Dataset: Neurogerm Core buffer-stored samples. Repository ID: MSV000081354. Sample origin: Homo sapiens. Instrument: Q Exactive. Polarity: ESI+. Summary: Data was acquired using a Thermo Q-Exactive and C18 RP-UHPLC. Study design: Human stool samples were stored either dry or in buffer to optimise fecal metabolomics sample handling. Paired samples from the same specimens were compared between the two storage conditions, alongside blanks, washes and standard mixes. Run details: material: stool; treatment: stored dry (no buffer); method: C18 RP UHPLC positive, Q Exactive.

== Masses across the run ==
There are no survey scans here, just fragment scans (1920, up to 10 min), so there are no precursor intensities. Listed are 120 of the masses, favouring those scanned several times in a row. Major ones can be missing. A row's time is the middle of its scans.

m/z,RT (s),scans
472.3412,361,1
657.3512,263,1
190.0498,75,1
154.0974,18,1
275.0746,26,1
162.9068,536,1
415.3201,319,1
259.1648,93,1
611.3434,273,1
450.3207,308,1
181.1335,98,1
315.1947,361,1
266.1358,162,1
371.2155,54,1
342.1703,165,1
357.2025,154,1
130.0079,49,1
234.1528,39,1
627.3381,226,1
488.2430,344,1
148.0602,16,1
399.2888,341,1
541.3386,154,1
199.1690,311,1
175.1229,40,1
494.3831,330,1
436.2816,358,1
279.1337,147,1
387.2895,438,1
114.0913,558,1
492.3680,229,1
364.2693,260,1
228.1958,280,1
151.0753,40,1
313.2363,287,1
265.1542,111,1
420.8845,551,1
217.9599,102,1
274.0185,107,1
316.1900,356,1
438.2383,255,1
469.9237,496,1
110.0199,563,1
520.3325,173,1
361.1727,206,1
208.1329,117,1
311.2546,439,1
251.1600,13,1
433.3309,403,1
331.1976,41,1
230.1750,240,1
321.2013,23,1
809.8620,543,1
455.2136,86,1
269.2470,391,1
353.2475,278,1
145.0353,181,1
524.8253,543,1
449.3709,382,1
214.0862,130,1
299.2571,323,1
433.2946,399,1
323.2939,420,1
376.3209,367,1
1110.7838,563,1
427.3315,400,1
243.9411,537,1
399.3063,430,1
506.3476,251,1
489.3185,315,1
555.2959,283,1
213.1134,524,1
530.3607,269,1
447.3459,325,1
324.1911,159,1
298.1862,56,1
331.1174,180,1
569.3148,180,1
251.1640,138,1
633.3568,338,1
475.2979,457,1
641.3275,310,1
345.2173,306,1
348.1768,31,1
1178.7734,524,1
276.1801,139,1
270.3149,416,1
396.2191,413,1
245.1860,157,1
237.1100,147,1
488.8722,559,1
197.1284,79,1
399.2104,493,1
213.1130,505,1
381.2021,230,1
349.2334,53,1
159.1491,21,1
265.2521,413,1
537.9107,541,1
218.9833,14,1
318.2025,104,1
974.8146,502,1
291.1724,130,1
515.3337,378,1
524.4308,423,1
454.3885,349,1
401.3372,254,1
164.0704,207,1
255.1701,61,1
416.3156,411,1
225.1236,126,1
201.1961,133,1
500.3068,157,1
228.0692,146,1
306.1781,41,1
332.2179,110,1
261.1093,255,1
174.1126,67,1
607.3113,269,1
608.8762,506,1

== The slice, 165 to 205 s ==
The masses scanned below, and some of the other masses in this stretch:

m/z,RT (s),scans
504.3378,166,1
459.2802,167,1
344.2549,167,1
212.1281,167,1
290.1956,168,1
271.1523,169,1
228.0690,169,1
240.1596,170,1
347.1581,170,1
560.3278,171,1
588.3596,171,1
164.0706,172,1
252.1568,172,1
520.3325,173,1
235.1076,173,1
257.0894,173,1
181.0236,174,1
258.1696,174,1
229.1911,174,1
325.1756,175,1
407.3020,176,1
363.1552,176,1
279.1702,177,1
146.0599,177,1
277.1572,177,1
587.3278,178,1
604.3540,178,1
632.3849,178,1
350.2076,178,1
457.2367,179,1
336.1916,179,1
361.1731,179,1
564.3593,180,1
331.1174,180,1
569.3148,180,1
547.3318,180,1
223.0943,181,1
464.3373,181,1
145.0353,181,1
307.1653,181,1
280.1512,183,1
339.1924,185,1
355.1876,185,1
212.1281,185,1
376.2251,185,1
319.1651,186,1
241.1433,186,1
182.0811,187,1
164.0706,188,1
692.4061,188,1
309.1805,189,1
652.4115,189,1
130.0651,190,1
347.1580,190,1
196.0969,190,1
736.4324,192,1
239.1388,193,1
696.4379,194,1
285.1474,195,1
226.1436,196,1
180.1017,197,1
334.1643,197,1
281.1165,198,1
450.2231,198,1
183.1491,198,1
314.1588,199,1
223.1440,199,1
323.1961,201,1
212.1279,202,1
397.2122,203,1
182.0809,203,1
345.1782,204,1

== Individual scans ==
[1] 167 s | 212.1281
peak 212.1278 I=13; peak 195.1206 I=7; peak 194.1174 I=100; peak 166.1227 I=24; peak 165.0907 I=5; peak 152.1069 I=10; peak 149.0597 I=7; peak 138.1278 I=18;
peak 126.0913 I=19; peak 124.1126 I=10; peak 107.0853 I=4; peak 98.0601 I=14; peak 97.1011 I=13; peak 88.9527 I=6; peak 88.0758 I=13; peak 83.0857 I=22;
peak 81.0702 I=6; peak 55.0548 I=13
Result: Likely formula C11H17NO3 ([M+H]+, ion C11H18NO3+).
Assigned peaks:
- 55.0548 C4H7+
- 81.0702 C6H9+
- 83.0857 C6H11+
- 88.0758 C4H10NO+
- 97.1011 C7H13+
- 98.0601 C5H8NO+
- 124.1126 C8H14N+ loss of C3H4O3
- 126.0913 C7H12NO+ loss of C4H6O2
- 138.1278 C9H16N+ loss of C2H2O3
- 149.0597 C9H9O2+
- 152.1069 C9H14NO+ loss of C2H4O2
- 165.0907 C10H13O2+ loss of CH5NO
- 166.1227 C10H16NO+ loss of CH2O2
- 194.1174 C11H16NO2+ loss of H2O
- 212.1278 C11H18NO3+ (precursor)

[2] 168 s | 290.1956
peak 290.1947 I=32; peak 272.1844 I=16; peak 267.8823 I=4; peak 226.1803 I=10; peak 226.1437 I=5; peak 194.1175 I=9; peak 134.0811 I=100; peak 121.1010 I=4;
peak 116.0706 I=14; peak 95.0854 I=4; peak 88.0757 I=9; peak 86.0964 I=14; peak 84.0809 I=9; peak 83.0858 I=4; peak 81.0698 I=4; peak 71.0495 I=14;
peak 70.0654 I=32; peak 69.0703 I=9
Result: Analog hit: 3-hydroxynonanoyl glutamic acid | CCCCCCC(O)CC(=O)NC(CCC(=O)O)C(=O)O | [M+H]+ | delta -13.9793 | +H2 -O. (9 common, 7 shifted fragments) So [M+H]+ of C14H27NO5. The scaffold is a hypothesis.
Assigned peaks:
- 69.0703 C5H9+
- 70.0654 C4H8N+
- 71.0495 C4H7O+
- 81.0698 C6H9+
- 83.0858 C6H11+
- 88.0757 C4H10NO+
- 95.0854 C7H11+
- 116.0706 C5H10NO2+
- 121.1010 C9H13+
- 134.0811 C5H12NO3+
- 226.1803 C13H24NO2+ loss of CH2O2 + H2O
- 272.1844 C14H26NO4+ loss of H2O
- 290.1947 C14H28NO5+ (precursor)

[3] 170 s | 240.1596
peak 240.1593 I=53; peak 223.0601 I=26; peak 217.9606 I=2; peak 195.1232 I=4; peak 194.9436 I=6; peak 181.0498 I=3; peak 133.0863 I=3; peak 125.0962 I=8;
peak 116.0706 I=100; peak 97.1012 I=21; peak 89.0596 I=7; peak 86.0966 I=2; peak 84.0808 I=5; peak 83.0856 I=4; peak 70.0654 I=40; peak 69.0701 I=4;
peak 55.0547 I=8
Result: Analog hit: 3-hydroxylauroyl proline | CCCCCCCCCC(O)CC(=O)N1CCCC1C(=O)O | [M+H-H2O]+ | delta -56.0626 | -C4H8. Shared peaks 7, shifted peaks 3. Ion formula C13H22NO3+. The link is tentative.
Assigned peaks:
- 55.0547 C4H7+
- 69.0701 C5H9+
- 70.0654 C4H8N+
- 83.0856 C6H11+
- 97.1012 C7H13+
- 116.0706 C5H10NO2+
- 125.0962 C8H13O+
- 240.1593 C13H22NO3+ (precursor)

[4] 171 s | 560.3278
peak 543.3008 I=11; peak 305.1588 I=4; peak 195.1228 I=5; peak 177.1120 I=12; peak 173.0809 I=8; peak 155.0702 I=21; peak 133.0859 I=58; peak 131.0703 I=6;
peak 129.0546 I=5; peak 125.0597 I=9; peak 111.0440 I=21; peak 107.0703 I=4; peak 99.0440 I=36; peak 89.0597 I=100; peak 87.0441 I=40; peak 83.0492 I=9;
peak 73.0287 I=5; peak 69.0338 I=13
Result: Likely formula C24H46O13 ([M+NH4]+, ion C24H50NO13+).
Assigned peaks:
- 69.0338 C4H5O+
- 73.0287 C3H5O2+
- 83.0492 C5H7O+
- 87.0441 C4H7O2+
- 89.0597 C4H9O2+
- 99.0440 C5H7O2+
- 107.0703 C4H11O3+
- 111.0440 C6H7O2+
- 125.0597 C7H9O2+
- 129.0546 C6H9O3+
- 131.0703 C6H11O3+
- 133.0859 C6H13O3+
- 155.0702 C8H11O3+
- 173.0809 C8H13O4+
- 177.1120 C8H17O4+
- 195.1228 C8H19O5+
- 305.1588 C14H25O7+
- 543.3008 C24H47O13+ loss of NH3

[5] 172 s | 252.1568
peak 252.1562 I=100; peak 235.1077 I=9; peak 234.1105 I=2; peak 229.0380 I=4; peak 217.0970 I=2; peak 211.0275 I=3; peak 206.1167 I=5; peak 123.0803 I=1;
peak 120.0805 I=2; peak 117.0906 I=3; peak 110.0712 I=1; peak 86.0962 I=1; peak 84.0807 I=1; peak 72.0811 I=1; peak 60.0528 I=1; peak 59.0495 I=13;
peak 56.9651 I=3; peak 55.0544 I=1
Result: Small ions: 86.0962 C5H12N+, 84.0807 C5H10N+, 72.0811 C4H10N+, 59.0495 C3H7O+, 55.0544 C4H7+.

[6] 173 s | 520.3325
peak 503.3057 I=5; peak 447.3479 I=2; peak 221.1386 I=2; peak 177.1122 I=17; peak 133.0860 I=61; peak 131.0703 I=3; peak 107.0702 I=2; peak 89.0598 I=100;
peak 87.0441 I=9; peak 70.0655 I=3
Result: C22H46O12, seen as [M+NH4]+. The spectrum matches undecaethylene glycol, OCCOCCOCCOCCOCCOCCOCCOCCOCCOCCOCCO (MSI level 2). (Organooxygen compounds).
Assigned peaks:
- 87.0441 C4H7O2+
- 89.0598 C4H9O2+ (*CCOCCO)
- 131.0703 C6H11O3+
- 133.0860 C6H13O3+ (*CCOCCOCCO)
- 177.1122 C8H17O4+ (*CCOCCOCCOCCO)
- 221.1386 C10H21O5+ (*CCOCCOCCOCCOCCO)
- 503.3057 C22H47O12+ loss of NH3

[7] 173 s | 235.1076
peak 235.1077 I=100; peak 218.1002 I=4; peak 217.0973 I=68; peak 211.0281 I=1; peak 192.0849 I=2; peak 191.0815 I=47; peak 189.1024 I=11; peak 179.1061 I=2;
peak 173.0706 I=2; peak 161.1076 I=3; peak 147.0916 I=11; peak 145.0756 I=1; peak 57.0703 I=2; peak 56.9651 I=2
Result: Ion formula C12H15N2O3+; adduct and structure open.
Assigned peaks:
- 147.0916 C9H11N2+ loss of C3H4O3
- 161.1076 C10H13N2+ loss of C2H2O3
- 189.1024 C11H13N2O+ loss of CH2O2
- 191.0815 C10H11N2O2+ loss of C2H4O
- 217.0973 C12H13N2O2+ loss of H2O
- 235.1077 C12H15N2O3+ (precursor)

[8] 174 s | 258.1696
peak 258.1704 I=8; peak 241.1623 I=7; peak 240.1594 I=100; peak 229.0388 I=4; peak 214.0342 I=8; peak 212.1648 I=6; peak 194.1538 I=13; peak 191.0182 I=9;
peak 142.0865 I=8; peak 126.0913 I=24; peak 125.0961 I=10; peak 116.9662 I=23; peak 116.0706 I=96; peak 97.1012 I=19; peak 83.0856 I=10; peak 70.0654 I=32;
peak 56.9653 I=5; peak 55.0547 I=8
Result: Likely formula C13H23NO4 ([M+H]+, ion C13H24NO4+). Likely class: Carboxylic acids and derivatives.
Assigned peaks:
- 55.0547 C4H7+
- 70.0654 C4H8N+
- 83.0856 C6H11+
- 97.1012 C7H13+
- 116.0706 C5H10NO2+
- 125.0961 C8H13O+
- 126.0913 C7H12NO+
- 142.0865 C7H12NO2+
- 194.1538 C12H20NO+ loss of CH2O2 + H2O
- 212.1648 C12H22NO2+ loss of CH2O2
- 240.1594 C13H22NO3+ loss of H2O
- 258.1704 C13H24NO4+ (precursor)
Ranked candidates for C13H23NO4 [M+H]+:
- CCCCCC(O)CC(=O)N1CCCC1C(=O)O (in silico) 15%
- none of these 85%

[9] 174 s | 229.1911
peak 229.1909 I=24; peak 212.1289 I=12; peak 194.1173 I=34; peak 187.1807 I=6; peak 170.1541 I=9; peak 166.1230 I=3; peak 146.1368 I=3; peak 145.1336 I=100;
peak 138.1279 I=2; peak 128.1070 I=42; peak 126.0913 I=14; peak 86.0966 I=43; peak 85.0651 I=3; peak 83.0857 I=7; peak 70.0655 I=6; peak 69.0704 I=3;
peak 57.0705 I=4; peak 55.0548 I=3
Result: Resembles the [M+H]+ spectrum of a known compound (CCC(=O)NCCCCCNC(C)=O, m/z 201.1598); the precursor differs by +C2H4. (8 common, 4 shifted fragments) So [M+H]+ of C12H24N2O2. The scaffold is a hypothesis.
Assigned peaks:
- 69.0704 C5H9+
- 70.0655 C4H8N+
- 85.0651 C5H9O+
- 86.0966 C5H12N+
- 128.1070 C7H14NO+
- 145.1336 C7H17N2O+ loss of C5H8O
- 166.1230 C10H16NO+
- 170.1541 C10H20NO+ loss of C2H5NO
- 187.1807 C10H23N2O+ loss of C2H2O
- 229.1909 C12H25N2O2+ (precursor)

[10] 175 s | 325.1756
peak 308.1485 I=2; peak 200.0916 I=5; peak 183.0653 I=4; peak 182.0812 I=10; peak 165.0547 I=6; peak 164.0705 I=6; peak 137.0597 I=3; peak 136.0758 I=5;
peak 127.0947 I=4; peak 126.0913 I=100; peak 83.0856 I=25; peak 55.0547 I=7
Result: Ion formula probably C16H25N2O5+.
Assigned peaks:
- 55.0547 C4H7+
- 83.0856 C6H11+
- 126.0913 C7H12NO+
- 136.0758 C8H10NO+
- 164.0705 C9H10NO2+
- 165.0547 C9H9O3+
- 182.0812 C9H12NO3+
- 200.0916 C9H14NO4+

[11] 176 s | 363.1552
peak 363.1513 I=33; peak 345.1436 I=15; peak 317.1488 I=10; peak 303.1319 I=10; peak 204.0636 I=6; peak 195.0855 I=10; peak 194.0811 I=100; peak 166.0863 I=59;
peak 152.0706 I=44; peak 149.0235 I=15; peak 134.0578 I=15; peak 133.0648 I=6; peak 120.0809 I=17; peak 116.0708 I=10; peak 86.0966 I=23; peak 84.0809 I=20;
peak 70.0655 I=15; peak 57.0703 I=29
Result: Ion formula probably C18H23N2O6+.
Assigned peaks:
- 57.0703 C4H9+
- 70.0655 C4H8N+
- 84.0809 C5H10N+
- 86.0966 C5H12N+
- 116.0708 C5H10NO2+
- 120.0809 C8H10N+
- 133.0648 C9H9O+
- 149.0235 C8H5O3+
- 152.0706 C8H10NO2+
- 166.0863 C9H12NO2+
- 194.0811 C10H12NO3+
- 317.1488 C17H21N2O4+ loss of CH2O2
- 345.1436 C18H21N2O5+ loss of H2O
- 363.1513 C18H23N2O6+ (precursor)

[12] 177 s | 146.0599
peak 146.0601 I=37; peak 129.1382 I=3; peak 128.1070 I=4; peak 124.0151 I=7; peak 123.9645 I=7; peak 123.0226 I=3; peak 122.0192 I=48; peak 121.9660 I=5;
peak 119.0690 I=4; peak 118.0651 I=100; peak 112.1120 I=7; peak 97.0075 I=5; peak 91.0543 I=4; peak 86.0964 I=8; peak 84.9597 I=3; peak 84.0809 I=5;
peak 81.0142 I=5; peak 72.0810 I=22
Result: Ion formula C9H8NO+; adduct and structure open. Likely class: Indoles and derivatives.
Assigned peaks:
- 118.0651 C8H8N+ loss of CO
- 146.0601 C9H8NO+ (precursor)

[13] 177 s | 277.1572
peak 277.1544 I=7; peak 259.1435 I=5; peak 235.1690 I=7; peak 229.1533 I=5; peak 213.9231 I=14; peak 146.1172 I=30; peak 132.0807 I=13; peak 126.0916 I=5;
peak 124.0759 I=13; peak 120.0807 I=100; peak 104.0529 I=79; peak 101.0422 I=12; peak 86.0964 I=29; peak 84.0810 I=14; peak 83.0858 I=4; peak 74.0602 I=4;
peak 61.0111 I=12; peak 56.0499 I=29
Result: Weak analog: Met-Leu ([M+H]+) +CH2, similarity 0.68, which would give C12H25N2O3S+. Formula candidates: C12H25N2O3S+, score 0.84. If right, neutral C12H24N2O3S, [M+H]+. If C12H25N2O3S+: fragments: 146.1172 C7H16NO2+, 132.0807 C9H10N+, 126.0916 C7H12NO+, 124.0759 C7H10NO+, 120.0807 C8H10N+, 104.0529 C4H10NS+, 101.0422 C5H9S+, 86.0964 C5H12N+, 84.0810 C5H10N+, 83.0858 C6H11+, 74.0602 C3H8NO+, 61.0111 C2H5S+, 56.0499 C3H6N+.

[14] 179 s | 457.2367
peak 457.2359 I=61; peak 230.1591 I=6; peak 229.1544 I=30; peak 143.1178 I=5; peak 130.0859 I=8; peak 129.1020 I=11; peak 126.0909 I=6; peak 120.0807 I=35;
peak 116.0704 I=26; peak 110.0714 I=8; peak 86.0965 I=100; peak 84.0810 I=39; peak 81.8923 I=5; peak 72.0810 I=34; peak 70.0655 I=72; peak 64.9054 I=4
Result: Formula candidates: C22H37N2O6S+, score 0.24. Small ions: 143.1178 C7H15N2O+, 120.0807 C8H10N+, 116.0704 C5H10NO2+, 110.0714 C5H8N3+, 86.0965 C5H12N+, 84.0810 C5H10N+, 72.0810 C4H10N+, 70.0655 C4H8N+. Possible markers: 120.0807 (phenylalanine immonium), 86.0965 (leucine or isoleucine immonium), 84.0810 (lysine or pipecolate immonium).

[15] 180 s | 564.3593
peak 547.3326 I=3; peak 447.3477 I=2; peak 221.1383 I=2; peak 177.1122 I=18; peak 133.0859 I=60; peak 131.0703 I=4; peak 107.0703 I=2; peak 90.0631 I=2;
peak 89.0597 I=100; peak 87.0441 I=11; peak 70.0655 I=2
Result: [M+NH4]+, C24H50O13, O(CCO)CCOCCOCCOCCOCCOCCOCCOCCOCCOCCOCCO, dodecaethylene glycol [level 2].
Assigned peaks:
- 87.0441 C4H7O2+
- 89.0597 C4H9O2+ (*CCOCCO)
- 131.0703 C6H11O3+
- 133.0859 C6H13O3+ (*CCOCCOCCO)
- 177.1122 C8H17O4+ (*CCOCCOCCOCCO)
- 221.1383 C10H21O5+ (*CCOCCOCCOCCOCCO)
- 547.3326 C24H51O13+ loss of NH3

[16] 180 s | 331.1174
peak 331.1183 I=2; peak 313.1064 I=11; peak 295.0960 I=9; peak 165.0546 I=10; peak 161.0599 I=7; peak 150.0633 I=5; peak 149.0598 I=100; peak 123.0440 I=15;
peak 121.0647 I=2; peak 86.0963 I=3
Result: Likely formula C18H18O6 ([M+H]+, ion C18H19O6+). Likely class: Furanoid lignans.
Assigned peaks:
- 123.0440 C7H7O2+
- 149.0598 C9H9O2+
- 161.0599 C10H9O2+
- 165.0546 C9H9O3+
- 295.0960 C18H15O4+ loss of 2 H2O
- 313.1064 C18H17O5+ loss of H2O
- 331.1183 C18H19O6+ (precursor)
Ranked candidates for C18H18O6 [M+H]+:
- 3,4-bis[(3,4-dihydroxyphenyl)methyl]oxolan-2-one, O=C1OCC(Cc2ccc(O)c(O)c2)C1Cc1ccc(O)c(O)c1 13%
- O=C1OCC(Cc2cc(O)cc(O)c2)C1Cc1cc(O)cc(O)c1 (in silico) 6%
- none of these 81%

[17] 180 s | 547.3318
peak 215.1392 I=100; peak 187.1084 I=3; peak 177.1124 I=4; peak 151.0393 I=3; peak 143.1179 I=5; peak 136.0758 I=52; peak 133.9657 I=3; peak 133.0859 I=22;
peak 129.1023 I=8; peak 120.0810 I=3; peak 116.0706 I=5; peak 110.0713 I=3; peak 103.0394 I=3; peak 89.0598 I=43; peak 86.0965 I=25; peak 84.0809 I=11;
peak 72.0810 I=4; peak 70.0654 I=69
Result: Elutes with scan 15, and together they fit one molecule, C24H50O13, as [M+NH4]+ there and [M+H]+ here. From this scan alone: Small ions: 136.0758 C8H10NO+, 133.0859 C6H13O3+, 129.1023 C6H13N2O+, 89.0598 C4H9O2+, 86.0965 C5H12N+, 84.0809 C5H10N+, 70.0654 C4H8N+. Possible markers: 136.0758 (tyrosine immonium), 133.0859 (polyethylene glycol unit), 89.0598 (polyethylene glycol unit).

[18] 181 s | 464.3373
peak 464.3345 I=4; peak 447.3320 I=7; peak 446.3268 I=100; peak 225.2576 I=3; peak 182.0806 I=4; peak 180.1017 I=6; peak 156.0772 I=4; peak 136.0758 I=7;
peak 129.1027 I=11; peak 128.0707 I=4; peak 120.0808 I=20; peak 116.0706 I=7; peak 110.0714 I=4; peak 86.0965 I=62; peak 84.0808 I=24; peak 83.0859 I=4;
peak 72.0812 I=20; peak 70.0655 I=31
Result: Likely formula C27H45NO5 ([M+H]+, ion C27H46NO5+).
Assigned peaks:
- 70.0655 C4H8N+
- 72.0812 C4H10N+
- 83.0859 C6H11+
- 84.0808 C5H10N+
- 86.0965 C5H12N+
- 116.0706 C5H10NO2+
- 120.0808 C8H10N+
- 128.0707 C6H10NO2+
- 136.0758 C8H10NO+
- 180.1017 C10H14NO2+
- 446.3268 C27H44NO4+ loss of H2O
- 464.3345 C27H46NO5+ (precursor)
Ranked candidates for C27H45NO5 [M+H]+:
- CC1CCC2N(C1)CC1C(C(O)CC3(O)C1CC1C3CC(O)C3CC(O)CCC31C)C2(C)O 18%
- none of these 82%

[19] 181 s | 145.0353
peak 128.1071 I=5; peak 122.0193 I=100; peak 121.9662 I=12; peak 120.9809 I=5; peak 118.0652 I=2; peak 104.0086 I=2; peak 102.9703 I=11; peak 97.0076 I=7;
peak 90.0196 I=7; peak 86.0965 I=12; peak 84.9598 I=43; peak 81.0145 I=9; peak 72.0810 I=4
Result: No confident match or formula.

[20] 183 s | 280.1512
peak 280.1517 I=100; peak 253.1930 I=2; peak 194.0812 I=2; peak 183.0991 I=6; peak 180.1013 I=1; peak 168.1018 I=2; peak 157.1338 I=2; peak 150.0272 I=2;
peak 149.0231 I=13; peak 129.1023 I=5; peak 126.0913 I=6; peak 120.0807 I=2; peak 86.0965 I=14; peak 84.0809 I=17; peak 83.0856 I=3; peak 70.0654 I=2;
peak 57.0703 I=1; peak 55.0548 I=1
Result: Likely formula C13H23NO4 ([M+Na]+, ion C13H23NNaO4+). This ion alone may not settle the call.
Assigned peaks:
- 55.0548 C4H7+
- 57.0703 C4H9+
- 70.0654 C4H8N+
- 83.0856 C6H11+
- 84.0809 C5H10N+
- 86.0965 C5H12N+
- 120.0807 C8H10N+
- 126.0913 C7H12NO+
- 168.1018 C9H14NO2+
- 180.1013 C10H14NO2+
- 183.0991 C8H16NaO3+ loss of C5H7NO
- 280.1517 C13H23NNaO4+ (precursor)

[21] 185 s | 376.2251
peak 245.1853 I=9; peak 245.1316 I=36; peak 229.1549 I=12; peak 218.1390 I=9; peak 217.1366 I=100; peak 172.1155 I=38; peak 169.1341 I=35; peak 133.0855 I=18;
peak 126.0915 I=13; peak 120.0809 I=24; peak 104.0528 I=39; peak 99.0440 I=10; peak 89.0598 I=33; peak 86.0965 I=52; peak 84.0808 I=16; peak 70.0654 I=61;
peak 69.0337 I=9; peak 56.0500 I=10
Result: Small ions: 169.1341 C9H17N2O+, 126.0915 C7H12NO+, 120.0809 C8H10N+, 99.0440 C5H7O2+, 89.0598 C4H9O2+, 86.0965 C5H12N+, 84.0808 C5H10N+, 70.0654 C4H8N+, 69.0337 C4H5O+, 56.0500 C3H6N+. Possible markers: 120.0809 (phenylalanine immonium), 89.0598 (polyethylene glycol unit), 86.0965 (leucine or isoleucine immonium).

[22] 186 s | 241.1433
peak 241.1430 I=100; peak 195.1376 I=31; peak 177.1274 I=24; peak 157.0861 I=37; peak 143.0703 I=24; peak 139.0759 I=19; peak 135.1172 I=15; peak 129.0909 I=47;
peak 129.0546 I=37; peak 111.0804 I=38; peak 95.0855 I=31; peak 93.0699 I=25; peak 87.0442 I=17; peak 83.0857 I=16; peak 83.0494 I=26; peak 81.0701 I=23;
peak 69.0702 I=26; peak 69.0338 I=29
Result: Formula only (level 4): C13H20O4, [M+H]+.
Assigned peaks:
- 69.0338 C4H5O+
- 69.0702 C5H9+
- 81.0701 C6H9+
- 83.0494 C5H7O+
- 83.0857 C6H11+
- 87.0442 C4H7O2+
- 93.0699 C7H9+
- 95.0855 C7H11+
- 111.0804 C7H11O+
- 129.0546 C6H9O3+
- 129.0909 C7H13O2+
- 135.1172 C10H15+
- 139.0759 C8H11O2+
- 143.0703 C7H11O3+ loss of C6H10O
- 157.0861 C8H13O3+ loss of C5H8O
- 177.1274 C12H17O+ loss of CH2O2 + H2O
- 195.1376 C12H19O2+ loss of CH2O2
- 241.1430 C13H21O4+ (precursor)

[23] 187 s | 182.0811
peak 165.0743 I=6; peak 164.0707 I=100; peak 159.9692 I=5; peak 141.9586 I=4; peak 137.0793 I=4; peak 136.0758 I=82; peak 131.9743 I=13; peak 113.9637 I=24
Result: Likely formula C9H11NO3 ([M+H]+, ion C9H12NO3+).
Assigned peaks:
- 136.0758 C8H10NO+ loss of CH2O2
- 164.0707 C9H10NO2+ loss of H2O

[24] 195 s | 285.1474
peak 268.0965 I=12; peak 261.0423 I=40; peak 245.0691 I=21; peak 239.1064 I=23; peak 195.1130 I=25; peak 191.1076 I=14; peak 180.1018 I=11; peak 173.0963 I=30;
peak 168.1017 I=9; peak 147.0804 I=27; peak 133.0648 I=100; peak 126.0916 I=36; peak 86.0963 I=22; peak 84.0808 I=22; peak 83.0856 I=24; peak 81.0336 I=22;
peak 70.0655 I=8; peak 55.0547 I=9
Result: Neutral losses: C2H6O to 239.1064. Small ions: 126.0916 C7H12NO+, 86.0963 C5H12N+, 84.0808 C5H10N+, 83.0856 C6H11+, 81.0336 C5H5O+, 70.0655 C4H8N+, 55.0547 C4H7+. Possible markers: 86.0963 (leucine or isoleucine immonium), 84.0808 (lysine or pipecolate immonium).

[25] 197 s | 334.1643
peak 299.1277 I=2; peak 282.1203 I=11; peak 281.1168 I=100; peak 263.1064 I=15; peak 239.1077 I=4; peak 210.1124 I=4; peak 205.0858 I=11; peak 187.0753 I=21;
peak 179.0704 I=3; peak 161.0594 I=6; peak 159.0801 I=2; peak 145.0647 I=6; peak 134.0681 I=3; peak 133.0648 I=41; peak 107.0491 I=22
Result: Likely formula C18H20O5 ([M+NH4]+, ion C18H24NO5+).
Assigned peaks:
- 107.0491 C7H7O+
- 133.0648 C9H9O+
- 145.0647 C10H9O+
- 161.0594 C10H9O2+
- 187.0753 C12H11O2+
- 205.0858 C12H13O3+
- 210.1124 C11H16NO3+
- 239.1077 C16H15O2+
- 263.1064 C18H15O2+
- 281.1168 C18H17O3+ loss of 2 H2O + NH3

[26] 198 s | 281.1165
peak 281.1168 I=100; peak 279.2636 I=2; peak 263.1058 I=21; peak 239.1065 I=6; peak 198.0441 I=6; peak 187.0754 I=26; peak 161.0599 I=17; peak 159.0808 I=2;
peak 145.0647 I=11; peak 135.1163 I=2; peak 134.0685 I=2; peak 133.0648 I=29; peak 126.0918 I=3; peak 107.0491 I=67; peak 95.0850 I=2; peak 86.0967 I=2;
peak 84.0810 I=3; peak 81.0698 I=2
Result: Comes out with scan 25, and together they fit one molecule, C18H20O5, as [M+NH4]+ there and [M+H-2H2O]+ here. That would make the ion C18H17O3+.
Assigned peaks:
- 107.0491 C7H7O+
- 133.0648 C9H9O+
- 145.0647 C10H9O+
- 161.0599 C10H9O2+
- 187.0754 C12H11O2+ loss of C6H6O
- 239.1065 C16H15O2+ loss of C2H2O
- 263.1058 C18H15O2+ loss of H2O
- 281.1168 C18H17O3+ (precursor)

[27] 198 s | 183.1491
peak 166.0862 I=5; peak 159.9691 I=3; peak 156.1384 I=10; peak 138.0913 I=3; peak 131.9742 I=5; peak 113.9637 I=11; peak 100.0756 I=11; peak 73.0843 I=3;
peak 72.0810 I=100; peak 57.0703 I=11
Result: Ion formula C10H19N2O+; adduct and structure open.
Assigned peaks:
- 57.0703 C4H9+
- 72.0810 C4H10N+
- 100.0756 C5H10NO+ loss of C5H9N
- 156.1384 C9H18NO+ loss of HCN

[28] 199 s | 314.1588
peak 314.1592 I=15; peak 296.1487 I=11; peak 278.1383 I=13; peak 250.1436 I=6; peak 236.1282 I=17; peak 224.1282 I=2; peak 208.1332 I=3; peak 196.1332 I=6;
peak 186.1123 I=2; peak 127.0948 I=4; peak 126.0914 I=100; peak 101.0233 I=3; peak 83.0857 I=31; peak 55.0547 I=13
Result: Ion formula C15H24NO6+; adduct and structure open. Likely class: Carboxylic acids and derivatives.
Assigned peaks:
- 55.0547 C4H7+
- 83.0857 C6H11+
- 126.0914 C7H12NO+
- 196.1332 C11H18NO2+
- 236.1282 C13H18NO3+ loss of C2H6O3
- 250.1436 C14H20NO3+ loss of CH2O2 + H2O
- 278.1383 C15H20NO4+ loss of 2 H2O
- 296.1487 C15H22NO5+ loss of H2O
- 314.1592 C15H24NO6+ (precursor)

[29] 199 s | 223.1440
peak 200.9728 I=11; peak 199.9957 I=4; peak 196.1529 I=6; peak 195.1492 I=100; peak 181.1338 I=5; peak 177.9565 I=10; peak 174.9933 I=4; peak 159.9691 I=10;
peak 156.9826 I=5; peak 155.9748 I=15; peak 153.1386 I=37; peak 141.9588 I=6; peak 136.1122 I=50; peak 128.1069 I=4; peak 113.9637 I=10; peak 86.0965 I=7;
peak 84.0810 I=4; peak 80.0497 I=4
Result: Ion formula probably C12H19N2O2+.
Assigned peaks:
- 80.0497 C5H6N+
- 84.0810 C5H10N+
- 86.0965 C5H12N+
- 128.1069 C7H14NO+ loss of C5H5NO
- 136.1122 C9H14N+ loss of C3H5NO2
- 153.1386 C9H17N2+ loss of C3H2O2
- 181.1338 C10H17N2O+ loss of C2H2O
- 195.1492 C11H19N2O+ loss of CO

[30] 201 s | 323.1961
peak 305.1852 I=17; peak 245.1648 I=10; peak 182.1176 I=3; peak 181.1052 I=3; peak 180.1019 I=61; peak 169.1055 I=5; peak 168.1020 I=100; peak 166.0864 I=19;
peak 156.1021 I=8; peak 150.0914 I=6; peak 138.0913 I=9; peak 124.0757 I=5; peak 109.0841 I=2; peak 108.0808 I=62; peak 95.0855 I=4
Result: Ion formula probably C17H27N2O4+.
Assigned peaks:
- 108.0808 C7H10N+
- 124.0757 C7H10NO+
- 138.0913 C8H12NO+
- 150.0914 C9H12NO+
- 156.1021 C8H14NO2+
- 166.0864 C9H12NO2+
- 168.1020 C9H14NO2+
- 180.1019 C10H14NO2+
- 245.1648 C15H21N2O+ loss of C2H6O3
- 305.1852 C17H25N2O3+ loss of H2O

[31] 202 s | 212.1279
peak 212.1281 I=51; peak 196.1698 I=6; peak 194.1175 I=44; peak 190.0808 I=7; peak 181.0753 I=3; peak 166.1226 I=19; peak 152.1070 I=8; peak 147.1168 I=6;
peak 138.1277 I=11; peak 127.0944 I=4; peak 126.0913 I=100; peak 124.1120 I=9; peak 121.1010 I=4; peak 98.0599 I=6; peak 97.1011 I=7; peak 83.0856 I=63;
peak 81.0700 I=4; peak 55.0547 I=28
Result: Ion formula C11H18NO3+; adduct and structure open.
Assigned peaks:
- 55.0547 C4H7+
- 81.0700 C6H9+
- 83.0856 C6H11+
- 97.1011 C7H13+
- 98.0599 C5H8NO+
- 124.1120 C8H14N+ loss of C3H4O3
- 126.0913 C7H12NO+ loss of C4H6O2
- 138.1277 C9H16N+ loss of C2H2O3
- 152.1070 C9H14NO+ loss of C2H4O2
- 166.1226 C10H16NO+ loss of CH2O2
- 194.1175 C11H16NO2+ loss of H2O
- 212.1281 C11H18NO3+ (precursor)

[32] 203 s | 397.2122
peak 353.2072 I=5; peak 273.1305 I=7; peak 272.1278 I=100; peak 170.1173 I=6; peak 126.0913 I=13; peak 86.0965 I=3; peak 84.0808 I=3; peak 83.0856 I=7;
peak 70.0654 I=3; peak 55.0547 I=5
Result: Ion formula probably C23H29N2O4+.
Assigned peaks:
- 55.0547 C4H7+
- 83.0856 C6H11+
- 126.0913 C7H12NO+
- 170.1173 C9H16NO2+
- 272.1278 C16H18NO3+

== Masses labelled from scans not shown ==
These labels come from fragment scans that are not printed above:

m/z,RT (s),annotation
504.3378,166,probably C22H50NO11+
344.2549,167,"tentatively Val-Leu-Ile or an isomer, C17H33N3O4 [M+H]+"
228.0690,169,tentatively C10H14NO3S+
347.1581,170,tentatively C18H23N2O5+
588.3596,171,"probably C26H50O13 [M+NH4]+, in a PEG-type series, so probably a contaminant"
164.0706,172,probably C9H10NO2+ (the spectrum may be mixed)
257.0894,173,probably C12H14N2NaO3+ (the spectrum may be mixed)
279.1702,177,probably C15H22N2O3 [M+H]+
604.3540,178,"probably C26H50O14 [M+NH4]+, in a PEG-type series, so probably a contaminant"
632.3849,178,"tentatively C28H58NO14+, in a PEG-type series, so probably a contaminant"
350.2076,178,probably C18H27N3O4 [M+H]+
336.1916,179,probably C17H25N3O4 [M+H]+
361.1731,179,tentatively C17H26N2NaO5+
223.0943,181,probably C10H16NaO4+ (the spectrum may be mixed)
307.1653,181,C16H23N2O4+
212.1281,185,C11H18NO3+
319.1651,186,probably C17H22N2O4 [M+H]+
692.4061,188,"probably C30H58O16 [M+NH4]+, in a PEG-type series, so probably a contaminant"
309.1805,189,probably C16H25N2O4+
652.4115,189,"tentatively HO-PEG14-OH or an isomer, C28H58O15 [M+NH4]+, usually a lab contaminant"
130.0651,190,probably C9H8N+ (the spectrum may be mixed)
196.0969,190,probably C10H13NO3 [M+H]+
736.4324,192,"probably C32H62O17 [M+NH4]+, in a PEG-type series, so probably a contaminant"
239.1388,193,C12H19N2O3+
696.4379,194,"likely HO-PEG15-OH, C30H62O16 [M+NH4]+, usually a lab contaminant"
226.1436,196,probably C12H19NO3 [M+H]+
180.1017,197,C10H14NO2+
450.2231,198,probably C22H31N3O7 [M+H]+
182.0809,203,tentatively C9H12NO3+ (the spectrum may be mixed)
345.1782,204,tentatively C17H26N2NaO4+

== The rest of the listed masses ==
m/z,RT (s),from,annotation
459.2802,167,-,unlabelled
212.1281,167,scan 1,probably C11H17NO3 [M+H]+
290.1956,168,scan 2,probably C14H27NO5 [M+H]+
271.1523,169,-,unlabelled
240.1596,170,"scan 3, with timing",probably [M+H-H2O]+ of the molecule that gives 258.1696 (C13H23NO4)
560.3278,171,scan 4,"probably C24H46O13 [M+NH4]+, in a PEG-type series, so probably a contaminant"
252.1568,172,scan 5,unlabelled
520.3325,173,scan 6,"putatively undecaethylene glycol, C22H46O12 [M+NH4]+, usually a lab contaminant"
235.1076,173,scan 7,C12H15N2O3+
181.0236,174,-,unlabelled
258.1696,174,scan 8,probably C13H23NO4 [M+H]+
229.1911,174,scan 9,probably C12H24N2O2 [M+H]+
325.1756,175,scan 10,tentatively C16H25N2O5+
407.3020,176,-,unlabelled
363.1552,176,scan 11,tentatively C18H23N2O6+
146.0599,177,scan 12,C9H8NO+
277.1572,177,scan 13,unlabelled
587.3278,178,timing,"probably [M+H]+ of the molecule that gives 604.3540 (C26H50O14), in a PEG-type series, so probably a contaminant"
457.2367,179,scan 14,unlabelled
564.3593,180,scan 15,"putatively dodecaethylene glycol, C24H50O13 [M+NH4]+, usually a lab contaminant"
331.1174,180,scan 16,probably C18H18O6 [M+H]+
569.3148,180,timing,"probably [M+Na]+ of the molecule that gives 564.3593 (putatively dodecaethylene glycol), usually a lab contaminant"
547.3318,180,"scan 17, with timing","probably [M+H]+ of the molecule that gives 564.3593 (putatively dodecaethylene glycol), usually a lab contaminant"
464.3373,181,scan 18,probably C27H45NO5 [M+H]+
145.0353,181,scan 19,unlabelled
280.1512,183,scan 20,probably C13H23NO4 [M+Na]+
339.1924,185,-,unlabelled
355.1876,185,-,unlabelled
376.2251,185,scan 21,unlabelled
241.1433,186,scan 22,probably C13H20O4 [M+H]+
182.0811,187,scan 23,probably C9H11NO3 [M+H]+
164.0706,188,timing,probably [M+H-H2O]+ of the molecule that gives 182.0811 (C9H11NO3)
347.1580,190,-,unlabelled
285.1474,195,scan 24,unlabelled
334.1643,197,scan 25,probably C18H20O5 [M+NH4]+
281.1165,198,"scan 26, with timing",probably [M+H-2H2O]+ of the molecule that gives 334.1643 (C18H20O5)
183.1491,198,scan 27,C10H19N2O+
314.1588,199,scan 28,C15H24NO6+
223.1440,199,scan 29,tentatively C12H19N2O2+
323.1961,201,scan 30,tentatively C17H27N2O4+
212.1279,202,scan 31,C11H18NO3+
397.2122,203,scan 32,tentatively C23H29N2O4+

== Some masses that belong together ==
- At 174 s, 2 masses probably come from one molecule, C13H23NO4: 258.1696 [M+H]+ and 240.1596 [M+H-H2O]+.
- At 178 s, 2 masses probably come from one molecule, C26H50O14, in a PEG-type series, so probably a contaminant: 604.3540 [M+NH4]+ and 587.3278 [M+H]+.
- At 180 s, 3 masses probably come from one molecule, putatively dodecaethylene glycol (C24H50O13), usually a lab contaminant: 564.3593 [M+NH4]+, 547.3318 [M+H]+ and 569.3148 [M+Na]+.
- At 187 s, 2 masses probably come from one molecule, C9H11NO3: 182.0811 [M+H]+ and 164.0706 [M+H-H2O]+.
- At 197 s, 2 masses probably come from one molecule, C18H20O5: 334.1643 [M+NH4]+ and 281.1165 [M+H-2H2O]+.